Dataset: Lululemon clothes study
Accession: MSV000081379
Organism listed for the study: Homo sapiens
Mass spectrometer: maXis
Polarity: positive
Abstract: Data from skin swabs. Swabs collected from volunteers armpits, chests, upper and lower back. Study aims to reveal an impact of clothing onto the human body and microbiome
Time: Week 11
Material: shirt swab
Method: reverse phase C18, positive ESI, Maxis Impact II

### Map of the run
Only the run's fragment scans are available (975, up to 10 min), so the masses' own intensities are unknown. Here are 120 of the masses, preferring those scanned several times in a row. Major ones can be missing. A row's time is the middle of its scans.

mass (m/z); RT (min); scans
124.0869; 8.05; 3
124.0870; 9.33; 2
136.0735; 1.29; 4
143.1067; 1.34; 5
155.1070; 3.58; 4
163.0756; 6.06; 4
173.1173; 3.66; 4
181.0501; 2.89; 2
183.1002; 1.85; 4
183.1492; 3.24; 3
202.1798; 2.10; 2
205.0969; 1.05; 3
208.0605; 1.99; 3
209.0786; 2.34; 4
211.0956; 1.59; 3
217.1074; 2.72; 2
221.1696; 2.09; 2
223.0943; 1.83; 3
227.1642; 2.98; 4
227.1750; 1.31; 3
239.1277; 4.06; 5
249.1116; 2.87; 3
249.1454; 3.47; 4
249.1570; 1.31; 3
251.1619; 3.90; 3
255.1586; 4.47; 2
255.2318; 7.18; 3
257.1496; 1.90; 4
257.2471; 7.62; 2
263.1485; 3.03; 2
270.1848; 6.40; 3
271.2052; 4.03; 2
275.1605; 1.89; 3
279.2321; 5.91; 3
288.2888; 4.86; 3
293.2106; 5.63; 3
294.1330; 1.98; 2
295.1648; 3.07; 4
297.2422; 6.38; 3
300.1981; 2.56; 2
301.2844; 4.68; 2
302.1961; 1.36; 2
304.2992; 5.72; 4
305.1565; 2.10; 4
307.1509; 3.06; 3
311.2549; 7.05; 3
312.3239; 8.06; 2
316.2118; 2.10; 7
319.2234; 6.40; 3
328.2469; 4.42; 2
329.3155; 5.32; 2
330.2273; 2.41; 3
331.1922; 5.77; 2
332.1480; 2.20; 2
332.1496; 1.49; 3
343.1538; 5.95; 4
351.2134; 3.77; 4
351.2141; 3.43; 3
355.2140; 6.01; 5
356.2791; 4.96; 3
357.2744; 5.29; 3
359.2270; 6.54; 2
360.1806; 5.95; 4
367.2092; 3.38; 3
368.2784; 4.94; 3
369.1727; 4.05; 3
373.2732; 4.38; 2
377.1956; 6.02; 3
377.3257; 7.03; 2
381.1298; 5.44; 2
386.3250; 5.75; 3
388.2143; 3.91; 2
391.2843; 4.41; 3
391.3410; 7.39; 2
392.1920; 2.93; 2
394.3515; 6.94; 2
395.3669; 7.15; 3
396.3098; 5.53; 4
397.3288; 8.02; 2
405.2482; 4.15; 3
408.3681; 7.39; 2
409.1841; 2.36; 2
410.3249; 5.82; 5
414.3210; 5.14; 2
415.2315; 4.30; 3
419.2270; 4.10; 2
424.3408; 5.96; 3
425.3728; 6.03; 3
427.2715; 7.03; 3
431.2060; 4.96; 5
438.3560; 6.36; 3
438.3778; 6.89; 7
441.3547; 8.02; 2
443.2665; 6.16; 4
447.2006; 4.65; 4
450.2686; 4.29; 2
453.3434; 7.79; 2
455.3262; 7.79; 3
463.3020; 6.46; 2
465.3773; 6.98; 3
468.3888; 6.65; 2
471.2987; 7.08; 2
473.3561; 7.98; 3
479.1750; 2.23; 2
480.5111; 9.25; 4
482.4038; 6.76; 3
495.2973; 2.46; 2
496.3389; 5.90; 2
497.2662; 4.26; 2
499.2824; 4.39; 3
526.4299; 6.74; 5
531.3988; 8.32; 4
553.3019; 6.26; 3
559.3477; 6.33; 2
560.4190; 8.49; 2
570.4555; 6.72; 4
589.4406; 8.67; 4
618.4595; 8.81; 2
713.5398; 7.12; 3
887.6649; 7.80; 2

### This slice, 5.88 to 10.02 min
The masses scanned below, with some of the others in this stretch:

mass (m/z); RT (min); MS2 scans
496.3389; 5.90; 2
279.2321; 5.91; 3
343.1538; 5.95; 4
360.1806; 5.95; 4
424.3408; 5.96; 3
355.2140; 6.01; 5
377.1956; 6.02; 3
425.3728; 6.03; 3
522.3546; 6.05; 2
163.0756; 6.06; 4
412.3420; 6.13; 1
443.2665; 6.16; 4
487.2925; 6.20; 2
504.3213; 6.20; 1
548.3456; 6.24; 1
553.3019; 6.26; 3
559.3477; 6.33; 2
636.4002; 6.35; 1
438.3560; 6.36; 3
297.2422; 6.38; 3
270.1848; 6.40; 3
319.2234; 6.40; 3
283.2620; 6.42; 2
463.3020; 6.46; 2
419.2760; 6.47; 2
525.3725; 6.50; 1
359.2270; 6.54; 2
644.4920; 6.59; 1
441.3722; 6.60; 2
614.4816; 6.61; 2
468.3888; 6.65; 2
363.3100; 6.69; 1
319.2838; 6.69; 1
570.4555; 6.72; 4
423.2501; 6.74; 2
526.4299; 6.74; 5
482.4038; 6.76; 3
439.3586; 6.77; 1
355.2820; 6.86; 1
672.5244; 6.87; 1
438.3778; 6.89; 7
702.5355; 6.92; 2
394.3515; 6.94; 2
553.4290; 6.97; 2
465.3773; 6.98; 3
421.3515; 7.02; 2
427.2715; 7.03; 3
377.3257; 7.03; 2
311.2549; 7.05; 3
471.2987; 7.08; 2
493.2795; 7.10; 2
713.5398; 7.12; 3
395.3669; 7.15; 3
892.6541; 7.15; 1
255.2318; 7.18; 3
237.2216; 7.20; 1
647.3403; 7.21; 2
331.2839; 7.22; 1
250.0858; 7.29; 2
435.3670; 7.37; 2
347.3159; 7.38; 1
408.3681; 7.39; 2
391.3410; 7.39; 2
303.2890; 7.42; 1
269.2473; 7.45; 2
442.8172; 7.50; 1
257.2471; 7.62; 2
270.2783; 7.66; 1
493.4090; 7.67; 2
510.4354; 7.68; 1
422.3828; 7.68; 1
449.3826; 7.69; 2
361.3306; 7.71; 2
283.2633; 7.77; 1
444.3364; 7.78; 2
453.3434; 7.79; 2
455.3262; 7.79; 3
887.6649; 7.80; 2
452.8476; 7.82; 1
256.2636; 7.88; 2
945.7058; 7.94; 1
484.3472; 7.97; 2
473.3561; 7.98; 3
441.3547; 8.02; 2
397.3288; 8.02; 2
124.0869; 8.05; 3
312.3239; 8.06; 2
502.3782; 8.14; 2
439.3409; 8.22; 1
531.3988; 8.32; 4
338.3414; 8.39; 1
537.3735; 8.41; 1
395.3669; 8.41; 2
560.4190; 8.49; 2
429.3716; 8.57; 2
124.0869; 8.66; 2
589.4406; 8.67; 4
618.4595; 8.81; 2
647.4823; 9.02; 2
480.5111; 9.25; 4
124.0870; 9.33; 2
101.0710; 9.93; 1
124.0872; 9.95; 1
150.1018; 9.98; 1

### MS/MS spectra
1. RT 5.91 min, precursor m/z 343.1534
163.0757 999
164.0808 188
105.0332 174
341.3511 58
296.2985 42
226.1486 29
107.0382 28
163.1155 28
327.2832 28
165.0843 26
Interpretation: Likely Di(propylene glycol) dibenzoate, CC(COCC(C)OC(=O)c1ccccc1)OC(=O)c1ccccc1 or a close isomer (C20H22O5, [M+H]+). This scan alone may not settle the call.
Possible structures for C20H22O5 [M+H]+ (probability):
  Di(propylene glycol) dibenzoate, CC(COCC(C)OC(=O)c1ccccc1)OC(=O)c1ccccc1 (0.47)
  2-(2-benzoyloxypropoxy)propyl benzoate, CC(COC(=O)c1ccccc1)OCC(C)OC(=O)c1ccccc1 (0.08)
  3-(3-benzoyloxypropoxy)propyl benzoate, O=C(OCCCOCCCOC(=O)c1ccccc1)c1ccccc1 (0.07)
  something else (0.38)
Peak formulas, by exact mass:
  163.0757 = C10H11O2+
  105.0332 = C7H5O+

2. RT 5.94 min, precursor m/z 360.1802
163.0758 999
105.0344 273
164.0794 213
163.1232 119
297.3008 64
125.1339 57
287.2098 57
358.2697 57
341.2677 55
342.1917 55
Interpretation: Appears at about the same time as scan 1, and the two masses fit one molecule, C20H22O5, as [M+H]+ there and [M+NH4]+ here. So this ion is probably C20H26NO5+.
Peak formulas, by exact mass:
  163.0758 = C10H11O2+
  125.1339 = C9H17+
  105.0344 = C7H5O+

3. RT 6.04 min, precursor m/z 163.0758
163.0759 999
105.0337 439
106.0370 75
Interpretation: The ion is C10H11O2+.
Possible structures (probability):
  Allyl benzoate, C=CCOC(=O)c1ccccc1 as [M+H]+ (0.37)
  Benzoylacetone, CC(=O)CC(=O)c1ccccc1 as [M+H]+ (0.11)
  3-hydroxypropyl benzoate, O=C(OCCCO)c1ccccc1 as [M+H-H2O]+ (0.06)
  something else (0.46)
Peak formulas, by exact mass:
  163.0759 = precursor
  105.0337 = C7H5O+

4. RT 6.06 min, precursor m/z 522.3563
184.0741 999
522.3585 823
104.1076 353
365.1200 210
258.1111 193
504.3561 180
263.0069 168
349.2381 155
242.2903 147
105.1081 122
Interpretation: [M+H]+ of LPC 18:1, C26H52NO7P (rule-based lipid annotation).
Peak formulas, by exact mass:
  522.3585 = precursor
  104.1076 = C5H14NO+

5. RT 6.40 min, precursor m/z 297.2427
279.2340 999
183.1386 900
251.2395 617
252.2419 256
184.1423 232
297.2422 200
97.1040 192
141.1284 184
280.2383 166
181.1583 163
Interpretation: The ion is C18H33O3+.
Peak formulas, by exact mass:
  297.2422 = precursor
  279.2340 = C18H31O2+
  251.2395 = C17H31O+
  183.1386 = C11H19O2+
  181.1583 = C12H21O+
  141.1284 = C9H17O+

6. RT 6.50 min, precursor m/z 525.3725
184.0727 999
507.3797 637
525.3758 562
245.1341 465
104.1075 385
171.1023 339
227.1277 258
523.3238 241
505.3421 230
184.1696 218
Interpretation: Low-mass fragments fit 104.1075 C5H14NO+. Possible markers: 104.1075 (choline).

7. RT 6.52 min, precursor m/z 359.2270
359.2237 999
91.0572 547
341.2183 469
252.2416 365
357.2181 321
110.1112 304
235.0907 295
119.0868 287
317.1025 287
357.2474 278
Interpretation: Precursor loses H2O to 341.2183.

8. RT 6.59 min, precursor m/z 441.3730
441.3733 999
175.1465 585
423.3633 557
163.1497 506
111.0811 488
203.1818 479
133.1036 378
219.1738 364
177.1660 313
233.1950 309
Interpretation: The ion is C30H49O2+.
Peak formulas, by exact mass:
  441.3733 = precursor
  423.3633 = C30H47O+
  219.1738 = C15H23O+
  203.1818 = C15H23+
  177.1660 = C13H21+
  175.1465 = C13H19+
  163.1497 = C12H19+
  111.0811 = C7H11O+

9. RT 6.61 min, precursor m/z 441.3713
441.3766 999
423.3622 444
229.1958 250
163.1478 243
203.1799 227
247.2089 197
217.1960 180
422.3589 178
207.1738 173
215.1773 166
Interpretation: The ion is C30H49O2+. Likely class: Prenol lipids.
Peak formulas, by exact mass:
  441.3766 = precursor
  423.3622 = C30H47O+
  229.1958 = C17H25+
  217.1960 = C16H25+
  215.1773 = C16H23+
  207.1738 = C14H23O+
  203.1799 = C15H23+
  163.1478 = C12H19+

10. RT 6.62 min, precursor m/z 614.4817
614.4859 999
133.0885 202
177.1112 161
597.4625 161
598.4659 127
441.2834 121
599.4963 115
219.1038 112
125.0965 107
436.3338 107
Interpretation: The ion is C31H68NO10+. This scan alone may not settle the call.

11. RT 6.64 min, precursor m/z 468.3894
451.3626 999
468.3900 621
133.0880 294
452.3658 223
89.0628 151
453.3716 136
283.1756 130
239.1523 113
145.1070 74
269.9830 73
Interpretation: The ion is C24H54NO7+. Likely class: Organooxygen compounds. This scan alone may not settle the call.
Peak formulas, by exact mass:
  468.3900 = precursor
  451.3626 = C24H51O7+
  283.1756 = C12H27O7+

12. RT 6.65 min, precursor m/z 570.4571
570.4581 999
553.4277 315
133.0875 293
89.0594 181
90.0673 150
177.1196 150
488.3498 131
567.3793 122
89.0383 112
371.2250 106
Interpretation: The ion is C29H64NO9+. This scan alone may not settle the call.

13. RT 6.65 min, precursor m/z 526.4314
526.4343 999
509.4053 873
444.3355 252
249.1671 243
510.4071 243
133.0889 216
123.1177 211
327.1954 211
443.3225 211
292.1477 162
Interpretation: Best ion formula, uncertain: C27H60NO8+. This scan alone may not settle the call.
Peak formulas, by exact mass:
  526.4343 = precursor
  509.4053 = C27H57O8+
  249.1671 = C12H25O5+
  123.1177 = C9H15+

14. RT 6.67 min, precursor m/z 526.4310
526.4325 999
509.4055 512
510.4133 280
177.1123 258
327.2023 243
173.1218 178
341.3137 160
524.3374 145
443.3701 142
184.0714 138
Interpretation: The ion is C27H60NO8+. Likely class: Organooxygen compounds. This scan alone may not settle the call.
Peak formulas, by exact mass:
  526.4325 = precursor
  509.4055 = C27H57O8+
  443.3701 = C26H51O5+
  327.2023 = C14H31O8+

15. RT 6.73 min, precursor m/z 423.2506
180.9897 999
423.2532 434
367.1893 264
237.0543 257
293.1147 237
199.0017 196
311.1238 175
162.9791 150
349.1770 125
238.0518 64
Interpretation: [M+H]+ of C20H39O7P, probably dibutyl 2-dibutoxyphosphorylbutanedioate, CCCCOC(=O)CC(C(=O)OCCCC)P(=O)(OCCCC)OCCCC.
Possible structures for C20H39O7P [M+H]+ (probability):
  dibutyl 2-dibutoxyphosphorylbutanedioate, CCCCOC(=O)CC(C(=O)OCCCC)P(=O)(OCCCC)OCCCC (0.75)
  something else (0.25)
Peak formulas, by exact mass:
  423.2532 = precursor
  367.1893 = C16H32O7P+
  349.1770 = C16H30O6P+
  311.1238 = C12H24O7P+
  293.1147 = C12H22O6P+
  237.0543 = C8H14O6P+
  180.9897 = C4H6O6P+
  162.9791 = C4H4O5P+

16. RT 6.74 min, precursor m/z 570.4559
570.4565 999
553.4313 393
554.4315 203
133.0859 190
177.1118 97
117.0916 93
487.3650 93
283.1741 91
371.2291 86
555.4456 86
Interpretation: The ion is C29H64NO9+. Likely class: Organooxygen compounds. This scan alone may not settle the call.
Peak formulas, by exact mass:
  570.4565 = precursor
  554.4315 = C28H60NO9+
  553.4313 = C29H61O9+
  371.2291 = C16H35O9+
  283.1741 = C12H27O7+
  177.1118 = C8H17O4+
  133.0859 = C6H13O3+
  117.0916 = C6H13O2+

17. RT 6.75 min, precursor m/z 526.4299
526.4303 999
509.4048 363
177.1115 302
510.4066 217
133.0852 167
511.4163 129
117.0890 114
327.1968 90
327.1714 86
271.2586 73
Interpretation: Best ion formula, uncertain: C27H60NO8+. This scan alone may not settle the call.

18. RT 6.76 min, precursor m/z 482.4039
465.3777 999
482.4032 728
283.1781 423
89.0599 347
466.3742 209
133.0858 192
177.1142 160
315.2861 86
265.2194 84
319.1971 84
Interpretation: The ion is C25H56NO7+. Likely class: Organooxygen compounds. This scan alone may not settle the call.
Peak formulas, by exact mass:
  482.4032 = precursor
  466.3742 = C24H52NO7+
  465.3777 = C25H53O7+
  283.1781 = C12H27O7+
  265.2194 = C17H29O2+

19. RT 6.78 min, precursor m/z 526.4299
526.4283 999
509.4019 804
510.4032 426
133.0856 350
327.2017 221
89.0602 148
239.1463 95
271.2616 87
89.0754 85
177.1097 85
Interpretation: Best ion formula, uncertain: C27H60NO8+. Likely class: Organooxygen compounds. This scan alone may not settle the call.
Peak formulas, by exact mass:
  526.4283 = precursor
  510.4032 = C26H56NO8+
  509.4019 = C27H57O8+
  327.2017 = C14H31O8+
  271.2616 = C17H35O2+
  239.1463 = C10H23O6+

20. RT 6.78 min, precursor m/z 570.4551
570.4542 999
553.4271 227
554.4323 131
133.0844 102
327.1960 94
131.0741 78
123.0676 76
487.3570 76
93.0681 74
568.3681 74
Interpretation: The ion is C29H64NO9+. This scan alone may not settle the call.

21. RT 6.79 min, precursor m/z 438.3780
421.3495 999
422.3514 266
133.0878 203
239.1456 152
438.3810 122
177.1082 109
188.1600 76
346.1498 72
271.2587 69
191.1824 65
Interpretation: The ion is C23H52NO6+. Likely class: Organooxygen compounds. This scan alone may not settle the call.
Peak formulas, by exact mass:
  438.3810 = precursor
  421.3495 = C23H49O6+

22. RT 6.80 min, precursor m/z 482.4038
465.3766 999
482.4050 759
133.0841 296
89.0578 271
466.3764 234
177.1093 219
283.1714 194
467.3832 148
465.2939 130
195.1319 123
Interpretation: The ion is C25H56NO7+. This scan alone may not settle the call.

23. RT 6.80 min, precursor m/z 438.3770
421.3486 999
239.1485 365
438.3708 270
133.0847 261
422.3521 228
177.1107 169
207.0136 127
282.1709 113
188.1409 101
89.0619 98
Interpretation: C23H52NO6+; most likely C23H48O6 as [M+NH4]+. No structure assigned. Likely class: Organooxygen compounds. This scan alone may not settle the call.
Possible structures for C23H48O6 [M+NH4]+ (probability):
  2-[2-[2-[2-(2-tridecoxyethoxy)ethoxy]ethoxy]ethoxy]ethanol, CCCCCCCCCCCCCOCCOCCOCCOCCOCCO (0.34)
  CCCCCCCCCCC(C)COCCOCCOCCOCCOCCO (in silico) (0.03)
  something else (0.63)
Peak formulas, by exact mass:
  421.3486 = C23H49O6+
  239.1485 = C10H23O6+

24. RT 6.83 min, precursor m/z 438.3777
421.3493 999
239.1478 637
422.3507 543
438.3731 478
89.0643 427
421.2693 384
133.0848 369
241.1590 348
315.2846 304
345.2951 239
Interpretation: The ion is C23H52NO6+. This scan alone may not settle the call. Some main peaks are unassigned, so the spectrum may be mixed.

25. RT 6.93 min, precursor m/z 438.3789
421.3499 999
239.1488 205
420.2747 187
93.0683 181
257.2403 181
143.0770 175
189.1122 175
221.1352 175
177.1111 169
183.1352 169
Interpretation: Best ion formula, uncertain: C23H52NO6+. This scan alone may not settle the call. Some main peaks are unassigned, so the spectrum may be mixed.

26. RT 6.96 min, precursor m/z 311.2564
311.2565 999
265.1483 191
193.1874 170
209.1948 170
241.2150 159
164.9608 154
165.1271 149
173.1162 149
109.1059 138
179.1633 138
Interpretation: Best ion formula, uncertain: C19H35O3+. This scan alone may not settle the call.

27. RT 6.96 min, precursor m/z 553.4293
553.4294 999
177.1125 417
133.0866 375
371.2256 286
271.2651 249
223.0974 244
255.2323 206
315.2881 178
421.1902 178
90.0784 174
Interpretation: Best ion formula, uncertain: C29H61O9+. This scan alone may not settle the call.

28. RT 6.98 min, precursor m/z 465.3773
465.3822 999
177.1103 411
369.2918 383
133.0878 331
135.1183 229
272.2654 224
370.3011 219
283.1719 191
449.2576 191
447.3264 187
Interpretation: Best ion formula, uncertain: C25H53O7+. This scan alone may not settle the call. Some main peaks are unassigned, so the spectrum may be mixed.

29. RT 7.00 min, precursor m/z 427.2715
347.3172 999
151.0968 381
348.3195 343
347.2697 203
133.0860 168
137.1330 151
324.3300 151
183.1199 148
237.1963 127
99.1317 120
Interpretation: Likely 2-[2-(2-tetradecoxyethoxy)ethoxy]ethyl hydrogen sulfate, CCCCCCCCCCCCCCOCCOCCOCCOS(=O)(=O)O or a close isomer (C20H42O7S, [M+H]+).
Peak formulas, by exact mass:
  347.3172 = C20H43O4+
  183.1199 = C11H19S+
  151.0968 = C6H15O4+
  137.1330 = C10H17+
  133.0860 = C6H13O3+

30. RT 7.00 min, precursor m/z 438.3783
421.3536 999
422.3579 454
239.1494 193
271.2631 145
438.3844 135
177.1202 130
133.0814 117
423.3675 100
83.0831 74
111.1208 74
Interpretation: C23H52NO6+; most likely C23H48O6 as [M+NH4]+. No structure assigned. Likely class: Organooxygen compounds. This scan alone may not settle the call.
Possible structures for C23H48O6 [M+NH4]+ (probability):
  2-[2-[2-[2-(2-tridecoxyethoxy)ethoxy]ethoxy]ethoxy]ethanol, CCCCCCCCCCCCCOCCOCCOCCOCCOCCO (0.34)
  CCCCCCCCCCC(C)COCCOCCOCCOCCOCCO (in silico) (0.03)
  something else (0.63)
Peak formulas, by exact mass:
  438.3844 = precursor
  421.3536 = C23H49O6+
  239.1494 = C10H23O6+

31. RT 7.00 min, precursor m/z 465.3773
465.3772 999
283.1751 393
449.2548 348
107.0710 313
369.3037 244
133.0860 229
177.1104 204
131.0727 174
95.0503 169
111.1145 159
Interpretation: Best ion formula, uncertain: C25H53O7+. This scan alone may not settle the call.

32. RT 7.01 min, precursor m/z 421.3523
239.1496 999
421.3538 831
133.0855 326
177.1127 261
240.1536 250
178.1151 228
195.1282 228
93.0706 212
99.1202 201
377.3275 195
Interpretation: C23H49O6+; most likely C23H48O6 as [M+H]+. No structure assigned.

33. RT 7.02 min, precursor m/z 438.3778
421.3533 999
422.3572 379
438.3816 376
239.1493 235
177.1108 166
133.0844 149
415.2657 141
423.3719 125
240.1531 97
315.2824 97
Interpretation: Best ion formula, uncertain: C23H52NO6+. Another ion of the same compound would help confirm this.
Peak formulas, by exact mass:
  438.3816 = precursor
  421.3533 = C23H49O6+
  239.1493 = C10H23O6+

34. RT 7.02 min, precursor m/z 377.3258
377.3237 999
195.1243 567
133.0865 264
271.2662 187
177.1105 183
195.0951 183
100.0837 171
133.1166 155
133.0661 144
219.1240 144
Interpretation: C21H45O5+; most likely C21H44O5 as [M+H]+. No structure assigned.

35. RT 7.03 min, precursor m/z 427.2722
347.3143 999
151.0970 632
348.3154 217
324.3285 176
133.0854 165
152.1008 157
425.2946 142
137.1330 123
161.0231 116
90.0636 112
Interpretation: Likely 2-[2-(2-tetradecoxyethoxy)ethoxy]ethyl hydrogen sulfate, CCCCCCCCCCCCCCOCCOCCOCCOS(=O)(=O)O or a close isomer (C20H42O7S, [M+H]+).
Peak formulas, by exact mass:
  347.3143 = C20H43O4+
  151.0970 = C6H15O4+
  137.1330 = C10H17+
  133.0854 = C6H13O3+

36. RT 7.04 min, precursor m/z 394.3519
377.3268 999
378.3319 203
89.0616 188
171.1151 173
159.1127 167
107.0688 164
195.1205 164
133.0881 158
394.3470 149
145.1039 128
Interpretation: C21H48NO5+; most likely C21H44O5 as [M+NH4]+. No structure assigned. Likely class: Organooxygen compounds. This scan alone may not settle the call.
Possible structures for C21H44O5 [M+NH4]+ (probability):
  2-[2-[2-(2-tridecoxyethoxy)ethoxy]ethoxy]ethanol, CCCCCCCCCCCCCOCCOCCOCCOCCO (0.21)
  2-[2-[2-[2-(11-methyldodecoxy)ethoxy]ethoxy]ethoxy]ethanol, CC(C)CCCCCCCCCCOCCOCCOCCOCCO (0.09)
  CCCCCCCCCC(C)CCOCCOCCOCCOCCO (in silico) (0.03)
  something else (0.67)
Peak formulas, by exact mass:
  377.3268 = C21H45O5+
  195.1205 = C8H19O5+
  107.0688 = C4H11O3+

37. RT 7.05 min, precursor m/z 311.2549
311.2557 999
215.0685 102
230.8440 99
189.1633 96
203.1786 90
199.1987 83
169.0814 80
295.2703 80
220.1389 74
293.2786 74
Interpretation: Best ion formula, uncertain: C19H35O3+. This scan alone may not settle the call.

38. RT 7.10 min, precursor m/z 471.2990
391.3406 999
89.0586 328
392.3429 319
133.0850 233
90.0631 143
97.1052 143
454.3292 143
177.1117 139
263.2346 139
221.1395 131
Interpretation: The ion is C22H47O8S+. This scan alone may not settle the call.

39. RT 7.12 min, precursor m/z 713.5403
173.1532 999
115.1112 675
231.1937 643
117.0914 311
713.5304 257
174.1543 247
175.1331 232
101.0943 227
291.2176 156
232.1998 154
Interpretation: C37H77O12+; most likely C37H76O12 as [M+H]+. No structure assigned. Likely class: Organooxygen compounds.
Possible structures for C37H76O12 [M+H]+ (probability):
  CCCCOCC(C)OCC(C)OCC(C)OCC(C)OCC(C)OCC(C)OCC(C)OCC(C)OCC(C)OCC(C)OCC(C)O (0.21)
  CCCCOC(C)COC(C)COC(C)COC(C)COC(C)COC(C)COC(C)COC(C)COC(C)COC(C)COC(C)CO (0.15)
  CCCCOCCCOCCCOCCCOCCCOCCCOCCCOCCCOCCCOCCCOCCCOCCCO (0.03)
  something else (0.61)
Peak formulas, by exact mass:
  291.2176 = C15H31O5+
  231.1937 = C13H27O3+
  175.1331 = C9H19O3+
  173.1532 = C10H21O2+
  117.0914 = C6H13O2+
  115.1112 = C7H15O+
  101.0943 = C6H13O+

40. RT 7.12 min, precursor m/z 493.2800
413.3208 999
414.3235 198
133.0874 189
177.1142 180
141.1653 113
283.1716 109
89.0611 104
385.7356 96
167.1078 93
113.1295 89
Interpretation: C22H46NaO8S+; most likely C22H46O8S as [M+Na]+. No structure assigned. Another ion of the same compound would help confirm this.
Peak formulas, by exact mass:
  413.3208 = C22H46NaO5+
  283.1716 = C14H28NaO2S+
  177.1142 = C8H17O4+
  167.1078 = C10H15O2+
  141.1653 = C10H21+
  133.0874 = C6H13O3+
  89.0611 = C4H9O2+

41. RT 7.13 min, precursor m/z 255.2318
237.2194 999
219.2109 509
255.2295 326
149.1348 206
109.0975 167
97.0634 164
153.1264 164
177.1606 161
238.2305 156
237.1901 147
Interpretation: The ion is C16H31O2+. Likely class: Lactones.
Possible structures for C16H30O2 [M+H]+ (probability):
  5-hexadecanolide, CCCCCCCCCCCC1CCCC(=O)O1 (0.32)
  something else (0.68)
Peak formulas, by exact mass:
  255.2295 = precursor
  237.2194 = C16H29O+
  219.2109 = C16H27+
  153.1264 = C10H17O+
  97.0634 = C6H9O+

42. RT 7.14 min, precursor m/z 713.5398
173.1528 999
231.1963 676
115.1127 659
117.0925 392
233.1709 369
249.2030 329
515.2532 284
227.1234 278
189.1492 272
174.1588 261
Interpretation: Best ion formula, uncertain: C37H77O12+.

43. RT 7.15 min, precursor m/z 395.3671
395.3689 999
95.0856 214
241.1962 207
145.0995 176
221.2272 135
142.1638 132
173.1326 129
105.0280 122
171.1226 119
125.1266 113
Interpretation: Best ion formula, uncertain: C29H47+. This scan alone may not settle the call.

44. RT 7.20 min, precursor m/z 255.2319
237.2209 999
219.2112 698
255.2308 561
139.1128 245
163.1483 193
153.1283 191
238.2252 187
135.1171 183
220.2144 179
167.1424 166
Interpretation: The ion is C16H31O2+.
Peak formulas, by exact mass:
  255.2308 = precursor
  237.2209 = C16H29O+
  219.2112 = C16H27+
  167.1424 = C11H19O+
  153.1283 = C10H17O+
  139.1128 = C9H15O+
  135.1171 = C10H15+

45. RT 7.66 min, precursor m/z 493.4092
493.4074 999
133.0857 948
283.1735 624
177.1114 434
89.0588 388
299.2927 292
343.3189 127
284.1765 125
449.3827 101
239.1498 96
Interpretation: C27H57O7+; most likely C27H56O7 as [M+H]+. No structure assigned. Likely class: Organooxygen compounds.
Possible structures for C27H56O7 [M+H]+ (probability):
  CCCCCCCCCCCCCCCOCCOCCOCCOCCOCCOCCO (0.45)
  CC(C)CCCC(C)CCCC(C)CCOCCOCCOCCOCCOCCOCCO (0.04)
  something else (0.51)
Peak formulas, by exact mass:
  493.4074 = precursor
  449.3827 = C25H53O6+
  343.3189 = C21H43O3+
  299.2927 = C19H39O2+
  283.1735 = C12H27O7+
  239.1498 = C10H23O6+

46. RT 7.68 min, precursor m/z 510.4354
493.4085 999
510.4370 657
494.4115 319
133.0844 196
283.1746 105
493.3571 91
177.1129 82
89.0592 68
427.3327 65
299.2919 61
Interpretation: Elutes with scan 45, and the two masses fit one molecule, C27H56O7, as [M+H]+ there and [M+NH4]+ here. Tentatively CCCCCCCCCCCCCCCOCCOCCOCCOCCOCCOCCO or a related isomer (C27H56O7, [M+NH4]+). Likely class: Organooxygen compounds.
Peak formulas, by exact mass:
  510.4370 = precursor
  493.4085 = C27H57O7+
  283.1746 = C12H27O7+

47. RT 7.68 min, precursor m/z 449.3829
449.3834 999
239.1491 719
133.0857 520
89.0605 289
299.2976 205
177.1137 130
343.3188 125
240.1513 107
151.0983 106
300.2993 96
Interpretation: The ion is C25H53O6+. Likely class: Organooxygen compounds.
Peak formulas, by exact mass:
  449.3834 = precursor
  343.3188 = C21H43O3+
  299.2976 = C19H39O2+
  239.1491 = C10H23O6+
  151.0983 = C6H15O4+

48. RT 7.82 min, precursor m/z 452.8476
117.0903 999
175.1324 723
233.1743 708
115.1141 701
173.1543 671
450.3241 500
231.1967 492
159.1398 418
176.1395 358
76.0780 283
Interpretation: Low-mass fragments fit 159.1398 C9H19O2+.

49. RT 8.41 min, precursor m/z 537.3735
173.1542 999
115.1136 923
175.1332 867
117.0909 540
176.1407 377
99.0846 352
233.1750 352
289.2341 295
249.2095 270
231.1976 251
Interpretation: Low-mass fragments fit 115.1136 C7H15O+.

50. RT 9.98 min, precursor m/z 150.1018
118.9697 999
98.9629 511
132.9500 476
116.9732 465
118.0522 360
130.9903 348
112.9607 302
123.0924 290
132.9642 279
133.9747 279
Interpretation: Precursor loses HCN to 123.0924. Low-mass fragments fit 123.0924 C7H11N2+.

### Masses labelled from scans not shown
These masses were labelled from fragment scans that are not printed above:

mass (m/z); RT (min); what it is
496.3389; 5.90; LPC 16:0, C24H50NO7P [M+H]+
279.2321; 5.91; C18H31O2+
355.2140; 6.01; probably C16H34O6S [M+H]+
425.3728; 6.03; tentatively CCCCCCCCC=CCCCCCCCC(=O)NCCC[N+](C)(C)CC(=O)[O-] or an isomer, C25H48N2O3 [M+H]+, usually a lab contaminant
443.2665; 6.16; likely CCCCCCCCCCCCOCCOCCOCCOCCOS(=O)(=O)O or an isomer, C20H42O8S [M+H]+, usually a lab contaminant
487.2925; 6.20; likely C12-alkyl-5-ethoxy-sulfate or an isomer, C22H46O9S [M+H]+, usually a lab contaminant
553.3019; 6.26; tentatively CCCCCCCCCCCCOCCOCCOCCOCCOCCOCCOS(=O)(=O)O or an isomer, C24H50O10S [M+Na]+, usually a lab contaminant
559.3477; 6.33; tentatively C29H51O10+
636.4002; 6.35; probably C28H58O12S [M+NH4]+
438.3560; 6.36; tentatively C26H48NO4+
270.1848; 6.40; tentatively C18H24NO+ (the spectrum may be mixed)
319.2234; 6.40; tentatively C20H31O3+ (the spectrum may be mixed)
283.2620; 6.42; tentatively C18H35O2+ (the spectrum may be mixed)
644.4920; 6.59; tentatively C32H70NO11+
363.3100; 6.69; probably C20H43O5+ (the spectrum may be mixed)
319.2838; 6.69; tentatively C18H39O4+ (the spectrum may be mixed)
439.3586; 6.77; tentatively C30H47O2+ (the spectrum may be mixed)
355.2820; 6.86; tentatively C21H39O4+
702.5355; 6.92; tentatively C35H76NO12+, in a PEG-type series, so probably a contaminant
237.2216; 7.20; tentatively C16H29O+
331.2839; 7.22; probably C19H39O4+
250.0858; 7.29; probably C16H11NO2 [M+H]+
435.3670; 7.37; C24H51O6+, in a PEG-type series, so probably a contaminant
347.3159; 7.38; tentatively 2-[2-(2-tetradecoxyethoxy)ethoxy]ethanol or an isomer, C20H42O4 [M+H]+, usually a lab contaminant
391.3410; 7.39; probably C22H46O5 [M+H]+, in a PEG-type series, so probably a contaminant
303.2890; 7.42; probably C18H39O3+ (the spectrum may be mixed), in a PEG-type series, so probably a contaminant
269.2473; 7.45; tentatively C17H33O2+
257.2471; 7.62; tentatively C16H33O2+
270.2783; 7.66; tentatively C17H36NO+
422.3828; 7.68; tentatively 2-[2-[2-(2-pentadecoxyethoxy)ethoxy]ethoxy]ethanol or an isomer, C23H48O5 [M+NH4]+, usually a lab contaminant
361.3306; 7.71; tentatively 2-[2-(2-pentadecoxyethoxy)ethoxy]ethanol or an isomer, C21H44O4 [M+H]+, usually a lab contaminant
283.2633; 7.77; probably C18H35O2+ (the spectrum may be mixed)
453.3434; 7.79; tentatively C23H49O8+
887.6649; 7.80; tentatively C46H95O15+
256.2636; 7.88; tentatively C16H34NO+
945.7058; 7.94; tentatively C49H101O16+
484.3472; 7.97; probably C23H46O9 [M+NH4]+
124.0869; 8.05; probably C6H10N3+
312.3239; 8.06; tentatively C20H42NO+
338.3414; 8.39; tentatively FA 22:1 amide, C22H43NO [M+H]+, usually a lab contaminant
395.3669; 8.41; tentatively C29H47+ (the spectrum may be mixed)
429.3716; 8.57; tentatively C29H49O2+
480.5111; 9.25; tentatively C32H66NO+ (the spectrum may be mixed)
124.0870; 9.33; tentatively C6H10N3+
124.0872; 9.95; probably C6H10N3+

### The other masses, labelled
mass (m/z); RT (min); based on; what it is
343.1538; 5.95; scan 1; likely Di(propylene glycol) dibenzoate or an isomer, C20H22O5 [M+H]+, usually a lab contaminant
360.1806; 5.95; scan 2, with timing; probably [M+NH4]+ of the molecule that gives 343.1538 (likely Di(propylene glycol) dibenzoate or an isomer), usually a lab contaminant
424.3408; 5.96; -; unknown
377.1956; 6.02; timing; probably [M+Na]+ of the molecule that gives 355.2140 (C16H34O6S)
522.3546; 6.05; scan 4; LPC 18:1, C26H52NO7P [M+H]+
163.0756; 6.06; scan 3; C10H11O2+
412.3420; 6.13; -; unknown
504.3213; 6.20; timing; probably [M+NH4]+ of the molecule that gives 487.2925 (likely C12-alkyl-5-ethoxy-sulfate or an isomer), usually a lab contaminant
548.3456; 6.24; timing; probably [M+NH4]+ of the molecule that gives 553.3019 (tentatively CCCCCCCCCCCCOCCOCCOCCOCCOCCOCCOS(=O)(=O)O or an isomer), usually a lab contaminant
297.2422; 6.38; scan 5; C18H33O3+
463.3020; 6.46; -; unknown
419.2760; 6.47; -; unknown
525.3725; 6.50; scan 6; unknown
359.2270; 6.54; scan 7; unknown
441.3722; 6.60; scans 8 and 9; C30H49O2+
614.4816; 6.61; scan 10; probably C31H68NO10+, in a PEG-type series, so probably a contaminant
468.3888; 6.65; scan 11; probably C24H54NO7+
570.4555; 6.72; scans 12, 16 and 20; probably C29H64NO9+, in a PEG-type series, so probably a contaminant
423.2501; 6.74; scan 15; likely dibutyl 2-dibutoxyphosphorylbutanedioate, C20H39O7P [M+H]+, usually a lab contaminant
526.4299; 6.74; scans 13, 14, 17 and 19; tentatively C27H60NO8+, in a PEG-type series, so probably a contaminant
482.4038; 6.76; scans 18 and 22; probably C25H56NO7+, in a PEG-type series, so probably a contaminant
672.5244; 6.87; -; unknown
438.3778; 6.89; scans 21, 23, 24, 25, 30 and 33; probably C23H48O6 [M+NH4]+, in a PEG-type series, so probably a contaminant
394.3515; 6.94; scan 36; probably C21H44O5 [M+NH4]+, in a PEG-type series, so probably a contaminant
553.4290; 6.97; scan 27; tentatively C29H61O9+, in a PEG-type series, so probably a contaminant
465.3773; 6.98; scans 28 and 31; tentatively C25H53O7+ (the spectrum may be mixed), in a PEG-type series, so probably a contaminant
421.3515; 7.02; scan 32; probably C23H48O6 [M+H]+, in a PEG-type series, so probably a contaminant
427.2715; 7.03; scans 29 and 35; likely 2-[2-(2-tetradecoxyethoxy)ethoxy]ethyl hydrogen sulfate or an isomer, C20H42O7S [M+H]+, usually a lab contaminant
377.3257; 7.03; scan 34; probably C21H44O5 [M+H]+, in a PEG-type series, so probably a contaminant
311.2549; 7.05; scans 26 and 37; tentatively C19H35O3+
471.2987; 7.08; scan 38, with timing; probably [M+H]+ of the molecule that gives 493.2795 (C22H46O8S)
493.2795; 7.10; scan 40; probably C22H46O8S [M+Na]+
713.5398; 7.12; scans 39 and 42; probably C37H76O12 [M+H]+
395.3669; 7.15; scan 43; tentatively C29H47+
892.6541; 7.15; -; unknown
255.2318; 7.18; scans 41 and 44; C16H31O2+
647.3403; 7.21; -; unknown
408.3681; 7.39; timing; probably [M+NH4]+ of the molecule that gives 391.3410 (C22H46O5), in a PEG-type series, so probably a contaminant
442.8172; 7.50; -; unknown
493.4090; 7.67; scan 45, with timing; probably [M+H]+ of the molecule that gives 510.4354 (tentatively CCCCCCCCCCCCCCCOCCOCCOCCOCCOCCOCCO or an isomer), usually a lab contaminant
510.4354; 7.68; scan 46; tentatively CCCCCCCCCCCCCCCOCCOCCOCCOCCOCCOCCO or an isomer, C27H56O7 [M+NH4]+, usually a lab contaminant
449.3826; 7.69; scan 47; C25H53O6+
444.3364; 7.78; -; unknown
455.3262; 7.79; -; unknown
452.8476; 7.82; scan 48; unknown
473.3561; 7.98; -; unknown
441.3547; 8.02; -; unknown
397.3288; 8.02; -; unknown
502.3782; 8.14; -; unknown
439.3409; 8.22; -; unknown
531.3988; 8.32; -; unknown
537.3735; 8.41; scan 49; unknown
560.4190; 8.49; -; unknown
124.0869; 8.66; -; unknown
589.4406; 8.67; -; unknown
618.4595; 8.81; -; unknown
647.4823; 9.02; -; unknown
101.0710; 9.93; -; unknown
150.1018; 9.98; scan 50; unknown

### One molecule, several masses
- At 5.95 min, 2 masses probably come from one molecule, likely Di(propylene glycol) dibenzoate or an isomer (C20H22O5), usually a lab contaminant: 343.1538 [M+H]+ and 360.1806 [M+NH4]+.
- At 6.01 min, 2 masses probably come from one molecule, C16H34O6S: 355.2140 [M+H]+ and 377.1956 [M+Na]+.
- At 6.20 min, 2 masses probably come from one molecule, likely C12-alkyl-5-ethoxy-sulfate or an isomer (C22H46O9S), usually a lab contaminant: 487.2925 [M+H]+ and 504.3213 [M+NH4]+.
- At 6.26 min, 2 masses probably come from one molecule, tentatively CCCCCCCCCCCCOCCOCCOCCOCCOCCOCCOS(=O)(=O)O or an isomer (C24H50O10S), usually a lab contaminant: 553.3019 [M+Na]+ and 548.3456 [M+NH4]+.
- At 7.10 min, 2 masses probably come from one molecule, C22H46O8S: 493.2795 [M+Na]+ and 471.2987 [M+H]+.
- At 7.39 min, 2 masses probably come from one molecule, C22H46O5, in a PEG-type series, so probably a contaminant: 391.3410 [M+H]+ and 408.3681 [M+NH4]+.
- At 7.68 min, 2 masses probably come from one molecule, tentatively CCCCCCCCCCCCCCCOCCOCCOCCOCCOCCOCCO or an isomer (C27H56O7), usually a lab contaminant: 510.4354 [M+NH4]+ and 493.4090 [M+H]+.